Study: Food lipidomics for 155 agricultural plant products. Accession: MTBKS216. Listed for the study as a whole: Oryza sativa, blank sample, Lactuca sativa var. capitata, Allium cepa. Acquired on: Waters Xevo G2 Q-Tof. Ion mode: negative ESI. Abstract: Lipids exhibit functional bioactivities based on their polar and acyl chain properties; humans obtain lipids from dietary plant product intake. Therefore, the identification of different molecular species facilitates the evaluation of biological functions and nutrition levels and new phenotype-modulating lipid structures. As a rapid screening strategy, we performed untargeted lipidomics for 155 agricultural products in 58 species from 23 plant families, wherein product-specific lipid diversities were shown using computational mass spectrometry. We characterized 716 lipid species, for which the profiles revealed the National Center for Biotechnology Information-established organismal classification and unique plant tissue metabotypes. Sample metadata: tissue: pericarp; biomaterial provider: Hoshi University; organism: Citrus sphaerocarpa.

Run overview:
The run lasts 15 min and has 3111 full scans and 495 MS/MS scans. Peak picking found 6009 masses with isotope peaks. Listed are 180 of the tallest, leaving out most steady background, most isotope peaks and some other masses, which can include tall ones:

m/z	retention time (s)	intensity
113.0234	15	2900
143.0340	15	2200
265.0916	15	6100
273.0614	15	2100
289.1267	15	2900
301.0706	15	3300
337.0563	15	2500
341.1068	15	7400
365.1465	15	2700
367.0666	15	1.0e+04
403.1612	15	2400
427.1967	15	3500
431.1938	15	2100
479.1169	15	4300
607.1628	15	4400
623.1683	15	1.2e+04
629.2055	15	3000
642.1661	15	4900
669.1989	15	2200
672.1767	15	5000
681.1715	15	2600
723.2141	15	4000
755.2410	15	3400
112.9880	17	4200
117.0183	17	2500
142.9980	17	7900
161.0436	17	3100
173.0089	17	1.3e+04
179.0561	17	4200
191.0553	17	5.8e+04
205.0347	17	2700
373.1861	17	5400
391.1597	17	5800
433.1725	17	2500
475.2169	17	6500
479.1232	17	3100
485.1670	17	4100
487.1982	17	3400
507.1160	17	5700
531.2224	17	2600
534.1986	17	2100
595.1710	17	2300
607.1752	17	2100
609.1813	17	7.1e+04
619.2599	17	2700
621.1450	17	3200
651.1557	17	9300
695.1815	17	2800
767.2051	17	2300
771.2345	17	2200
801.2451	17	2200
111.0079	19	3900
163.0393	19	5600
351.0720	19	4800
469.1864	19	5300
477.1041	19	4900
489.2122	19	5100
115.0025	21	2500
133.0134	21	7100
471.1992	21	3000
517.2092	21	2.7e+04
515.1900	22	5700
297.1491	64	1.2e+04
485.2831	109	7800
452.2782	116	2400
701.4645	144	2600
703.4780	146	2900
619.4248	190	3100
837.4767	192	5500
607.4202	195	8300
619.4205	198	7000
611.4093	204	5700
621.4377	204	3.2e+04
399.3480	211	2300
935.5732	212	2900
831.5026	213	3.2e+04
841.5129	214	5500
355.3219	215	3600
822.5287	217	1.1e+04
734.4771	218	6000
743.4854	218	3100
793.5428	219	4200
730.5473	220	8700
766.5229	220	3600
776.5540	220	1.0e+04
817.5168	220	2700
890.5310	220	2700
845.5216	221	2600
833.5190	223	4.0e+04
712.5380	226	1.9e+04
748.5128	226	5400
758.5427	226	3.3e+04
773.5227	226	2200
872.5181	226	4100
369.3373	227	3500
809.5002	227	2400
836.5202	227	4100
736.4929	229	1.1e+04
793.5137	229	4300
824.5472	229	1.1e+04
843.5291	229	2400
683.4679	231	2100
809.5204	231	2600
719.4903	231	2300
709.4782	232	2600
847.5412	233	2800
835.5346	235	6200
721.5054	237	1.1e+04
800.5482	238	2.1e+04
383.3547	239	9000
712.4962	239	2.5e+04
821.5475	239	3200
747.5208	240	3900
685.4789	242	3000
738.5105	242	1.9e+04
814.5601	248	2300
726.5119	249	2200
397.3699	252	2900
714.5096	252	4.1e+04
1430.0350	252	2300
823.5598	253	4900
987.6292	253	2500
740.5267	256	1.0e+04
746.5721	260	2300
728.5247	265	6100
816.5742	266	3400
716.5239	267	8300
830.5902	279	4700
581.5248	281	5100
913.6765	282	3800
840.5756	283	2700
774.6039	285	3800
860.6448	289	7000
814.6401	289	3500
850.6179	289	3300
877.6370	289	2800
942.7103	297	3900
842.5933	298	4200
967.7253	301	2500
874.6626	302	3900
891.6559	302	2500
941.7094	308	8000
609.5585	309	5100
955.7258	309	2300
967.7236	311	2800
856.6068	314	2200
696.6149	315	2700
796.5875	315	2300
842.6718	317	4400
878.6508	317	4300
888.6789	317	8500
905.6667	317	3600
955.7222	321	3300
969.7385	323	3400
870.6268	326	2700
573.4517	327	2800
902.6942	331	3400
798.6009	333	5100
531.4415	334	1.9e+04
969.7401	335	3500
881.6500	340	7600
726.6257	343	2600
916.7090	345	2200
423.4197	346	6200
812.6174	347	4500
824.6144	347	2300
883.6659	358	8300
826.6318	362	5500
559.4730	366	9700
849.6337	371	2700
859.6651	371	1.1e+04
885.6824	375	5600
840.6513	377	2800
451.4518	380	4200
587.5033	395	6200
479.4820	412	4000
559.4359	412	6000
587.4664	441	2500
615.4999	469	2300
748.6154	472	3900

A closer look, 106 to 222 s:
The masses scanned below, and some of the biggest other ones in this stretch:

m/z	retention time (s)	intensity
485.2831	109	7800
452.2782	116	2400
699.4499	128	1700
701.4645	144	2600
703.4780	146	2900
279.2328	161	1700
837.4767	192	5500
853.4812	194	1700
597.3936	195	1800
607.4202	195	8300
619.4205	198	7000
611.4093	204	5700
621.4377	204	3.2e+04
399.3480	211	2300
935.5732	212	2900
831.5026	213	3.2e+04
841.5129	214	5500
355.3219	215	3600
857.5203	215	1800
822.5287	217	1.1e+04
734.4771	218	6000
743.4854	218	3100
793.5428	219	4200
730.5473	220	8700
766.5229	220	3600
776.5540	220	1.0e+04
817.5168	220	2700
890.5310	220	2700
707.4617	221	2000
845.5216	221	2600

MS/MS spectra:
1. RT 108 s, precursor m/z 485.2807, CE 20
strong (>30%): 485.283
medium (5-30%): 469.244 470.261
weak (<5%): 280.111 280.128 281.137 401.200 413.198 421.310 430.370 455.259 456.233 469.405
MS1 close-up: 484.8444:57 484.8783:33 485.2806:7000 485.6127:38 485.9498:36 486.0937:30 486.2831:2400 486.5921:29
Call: Best ion formula, uncertain: C29H42O4P-. This scan alone may not settle the call.

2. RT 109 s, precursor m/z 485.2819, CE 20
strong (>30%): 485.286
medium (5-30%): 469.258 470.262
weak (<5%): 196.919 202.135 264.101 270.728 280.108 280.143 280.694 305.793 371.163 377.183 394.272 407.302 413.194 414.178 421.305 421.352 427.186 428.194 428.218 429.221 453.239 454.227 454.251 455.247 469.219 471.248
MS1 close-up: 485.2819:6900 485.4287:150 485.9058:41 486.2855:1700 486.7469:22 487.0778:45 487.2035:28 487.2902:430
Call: Best ion formula, uncertain: C29H42O4P-. This scan alone may not settle the call.

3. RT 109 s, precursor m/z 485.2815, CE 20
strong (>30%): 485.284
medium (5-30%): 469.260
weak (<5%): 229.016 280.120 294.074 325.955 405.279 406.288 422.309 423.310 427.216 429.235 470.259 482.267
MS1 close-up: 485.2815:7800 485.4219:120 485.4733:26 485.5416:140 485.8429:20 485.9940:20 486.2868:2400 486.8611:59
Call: Best ion formula, uncertain: C29H42O4P-. This scan alone may not settle the call.

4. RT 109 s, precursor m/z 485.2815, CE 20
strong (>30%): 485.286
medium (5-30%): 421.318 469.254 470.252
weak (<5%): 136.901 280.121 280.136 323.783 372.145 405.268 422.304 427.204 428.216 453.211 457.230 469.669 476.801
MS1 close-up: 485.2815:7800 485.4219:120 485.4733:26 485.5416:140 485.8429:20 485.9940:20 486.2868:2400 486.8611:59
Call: Tentatively CC(C)(C)c1cc2c(c(C(C)(C)C)c1)OP(=O)(O)Oc1c(cc(C(C)(C)C)cc1C(C)(C)C)C2 (C29H43O4P, [M-H]-). This scan alone may not settle the call. (p = 0.58).
Peak assignments: 427.204 C25H32O4P- loss of C4H10; 469.254 C28H38O4P- loss of CH4; 485.286 C29H42O4P- precursor
Possible structures for C29H43O4P [M-H]- (probability): CC(C)(C)c1cc2c(c(C(C)(C)C)c1)OP(=O)(O)Oc1c(cc(C(C)(C)C)cc1C(C)(C)C)C2 (0.58); other (0.42)

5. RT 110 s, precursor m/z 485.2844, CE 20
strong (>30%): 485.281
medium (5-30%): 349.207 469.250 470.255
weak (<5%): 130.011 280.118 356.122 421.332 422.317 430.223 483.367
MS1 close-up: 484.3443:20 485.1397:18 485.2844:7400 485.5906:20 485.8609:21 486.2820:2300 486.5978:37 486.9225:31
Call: Tentatively CC(C)(C)c1cc2c(c(C(C)(C)C)c1)OP(=O)(O)Oc1c(cc(C(C)(C)C)cc1C(C)(C)C)C2 (C29H43O4P, [M-H]-). This scan alone may not settle the call. (p = 0.58).
Peak assignments: 469.250 C28H38O4P- loss of CH4; 485.281 C29H42O4P- precursor
Possible structures for C29H43O4P [M-H]- (probability): CC(C)(C)c1cc2c(c(C(C)(C)C)c1)OP(=O)(O)Oc1c(cc(C(C)(C)C)cc1C(C)(C)C)C2 (0.58); other (0.42)

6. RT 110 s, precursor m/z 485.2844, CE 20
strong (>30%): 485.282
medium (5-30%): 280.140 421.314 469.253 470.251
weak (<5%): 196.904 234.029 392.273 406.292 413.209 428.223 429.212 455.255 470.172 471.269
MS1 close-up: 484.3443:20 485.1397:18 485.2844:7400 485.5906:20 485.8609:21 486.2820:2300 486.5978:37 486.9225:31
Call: Tentatively CC(C)(C)c1cc2c(c(C(C)(C)C)c1)OP(=O)(O)Oc1c(cc(C(C)(C)C)cc1C(C)(C)C)C2 (C29H43O4P, [M-H]-). This scan alone may not settle the call. (p = 0.58).
Peak assignments: 469.253 C28H38O4P- loss of CH4; 471.269 C28H40O4P- loss of CH2; 485.282 C29H42O4P- precursor
Possible structures for C29H43O4P [M-H]- (probability): CC(C)(C)c1cc2c(c(C(C)(C)C)c1)OP(=O)(O)Oc1c(cc(C(C)(C)C)cc1C(C)(C)C)C2 (0.58); other (0.42)

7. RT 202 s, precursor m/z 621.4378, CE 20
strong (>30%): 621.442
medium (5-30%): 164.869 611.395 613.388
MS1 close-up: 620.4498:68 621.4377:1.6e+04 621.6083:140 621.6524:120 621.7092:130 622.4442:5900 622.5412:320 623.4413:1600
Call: Best ion formula, uncertain: C36H61O8-.

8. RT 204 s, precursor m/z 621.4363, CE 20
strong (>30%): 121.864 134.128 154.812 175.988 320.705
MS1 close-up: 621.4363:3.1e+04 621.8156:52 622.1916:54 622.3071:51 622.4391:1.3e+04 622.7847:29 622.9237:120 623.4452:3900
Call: Best ion formula, uncertain: C36H61O8-. This scan alone may not settle the call. Some main peaks are unassigned, so the spectrum may be mixed.

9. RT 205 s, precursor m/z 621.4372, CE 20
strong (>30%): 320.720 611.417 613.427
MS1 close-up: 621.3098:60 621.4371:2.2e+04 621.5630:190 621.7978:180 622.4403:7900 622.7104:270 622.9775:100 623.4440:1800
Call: Best ion formula, uncertain: C36H61O8-.

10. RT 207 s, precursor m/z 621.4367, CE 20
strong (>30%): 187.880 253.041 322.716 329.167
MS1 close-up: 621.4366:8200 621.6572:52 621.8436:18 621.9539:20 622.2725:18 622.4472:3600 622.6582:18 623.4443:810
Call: Best ion formula, uncertain: C36H61O8-. This scan alone may not settle the call. Some main peaks are unassigned, so the spectrum may be mixed.

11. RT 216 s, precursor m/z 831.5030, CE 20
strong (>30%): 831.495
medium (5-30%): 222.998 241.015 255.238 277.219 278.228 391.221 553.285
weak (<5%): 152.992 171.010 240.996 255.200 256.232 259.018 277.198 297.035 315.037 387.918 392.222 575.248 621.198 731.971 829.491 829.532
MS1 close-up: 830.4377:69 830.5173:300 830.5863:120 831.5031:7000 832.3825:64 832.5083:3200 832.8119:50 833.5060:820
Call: The ion is C43H76O13P-. (p = 0.99).
Peak assignments: 277.198 C21H25-; 277.219 C18H29O2-; 831.495 C43H76O13P- precursor

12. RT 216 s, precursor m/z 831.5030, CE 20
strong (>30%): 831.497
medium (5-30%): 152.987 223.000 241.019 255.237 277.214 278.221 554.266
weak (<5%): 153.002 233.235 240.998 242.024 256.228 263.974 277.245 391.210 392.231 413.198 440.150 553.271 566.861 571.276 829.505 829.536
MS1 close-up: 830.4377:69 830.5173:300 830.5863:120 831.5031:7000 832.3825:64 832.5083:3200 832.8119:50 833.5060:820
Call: The ion is C43H76O13P-.

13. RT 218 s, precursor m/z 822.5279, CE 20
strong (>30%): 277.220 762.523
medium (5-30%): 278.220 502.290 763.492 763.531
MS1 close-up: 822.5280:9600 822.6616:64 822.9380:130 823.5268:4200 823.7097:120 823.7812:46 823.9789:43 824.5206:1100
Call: Likely formula C44H76NO8P ([M+HCOO]-, ion C45H77NO10P-). (p = 0.89). Class: Glycerophospholipids. This scan alone may not settle the call.
Peak assignments: 277.220 C18H29O2-; 502.290 C25H45NO7P-; 763.492 C43H72O9P- loss of C2H5NO

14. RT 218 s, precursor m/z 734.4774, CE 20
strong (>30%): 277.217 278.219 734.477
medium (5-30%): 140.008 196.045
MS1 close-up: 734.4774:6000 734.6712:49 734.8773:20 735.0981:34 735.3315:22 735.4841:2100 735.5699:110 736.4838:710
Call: Likely the lipid PE 36:6 (C41H70NO8P, [M-H]-). (p = 0.85).
Peak assignments: 277.217 C18H29O2-; 734.477 C41H69NO8P- precursor

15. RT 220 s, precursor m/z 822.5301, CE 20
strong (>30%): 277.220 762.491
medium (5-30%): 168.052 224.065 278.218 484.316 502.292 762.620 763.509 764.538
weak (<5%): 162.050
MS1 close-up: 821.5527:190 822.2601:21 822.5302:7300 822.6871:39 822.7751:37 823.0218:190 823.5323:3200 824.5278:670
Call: Tentative: PC 18:3_18:3 (C44H76NO8P, [M+HCOO]-).
Peak assignments: 277.220 C18H29O2-; 502.292 C25H45NO7P-

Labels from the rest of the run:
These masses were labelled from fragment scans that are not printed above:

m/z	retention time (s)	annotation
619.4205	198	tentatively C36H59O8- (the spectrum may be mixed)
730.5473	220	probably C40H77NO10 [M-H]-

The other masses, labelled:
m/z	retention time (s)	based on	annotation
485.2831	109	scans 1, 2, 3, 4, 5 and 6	tentatively CC(C)(C)c1cc2c(c(C(C)(C)C)c1)OP(=O)(O)Oc1c(cc(C(C)(C)C)cc1C(C)(C)C)C2, C29H43O4P [M-H]-, usually a lab contaminant
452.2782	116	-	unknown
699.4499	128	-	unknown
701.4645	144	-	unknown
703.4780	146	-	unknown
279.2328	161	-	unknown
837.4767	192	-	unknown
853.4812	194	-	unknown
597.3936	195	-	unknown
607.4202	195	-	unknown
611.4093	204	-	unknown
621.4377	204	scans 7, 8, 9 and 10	tentatively C36H61O8-
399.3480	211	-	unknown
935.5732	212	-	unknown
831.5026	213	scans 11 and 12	C43H76O13P-
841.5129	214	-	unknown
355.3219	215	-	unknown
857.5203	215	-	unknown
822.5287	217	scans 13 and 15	tentatively PC 18:3_18:3 or an isomer, C44H76NO8P [M+HCOO]-
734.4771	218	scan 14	likely PE 36:6, C41H70NO8P [M-H]-
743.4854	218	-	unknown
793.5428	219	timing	probably [M+NO3]- of the molecule that gives 730.5473 (C40H77NO10)
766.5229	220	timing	probably [M+Cl]- of the molecule that gives 730.5473 (C40H77NO10)
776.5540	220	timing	probably [M+HCOO]- of the molecule that gives 730.5473 (C40H77NO10)
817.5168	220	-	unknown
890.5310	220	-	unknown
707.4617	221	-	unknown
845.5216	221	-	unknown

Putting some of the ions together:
- At 220 s, 4 masses probably come from one molecule, C40H77NO10: 730.5473 [M-H]-, 776.5540 [M+HCOO]-, 766.5229 [M+Cl]- and 793.5428 [M+NO3]-.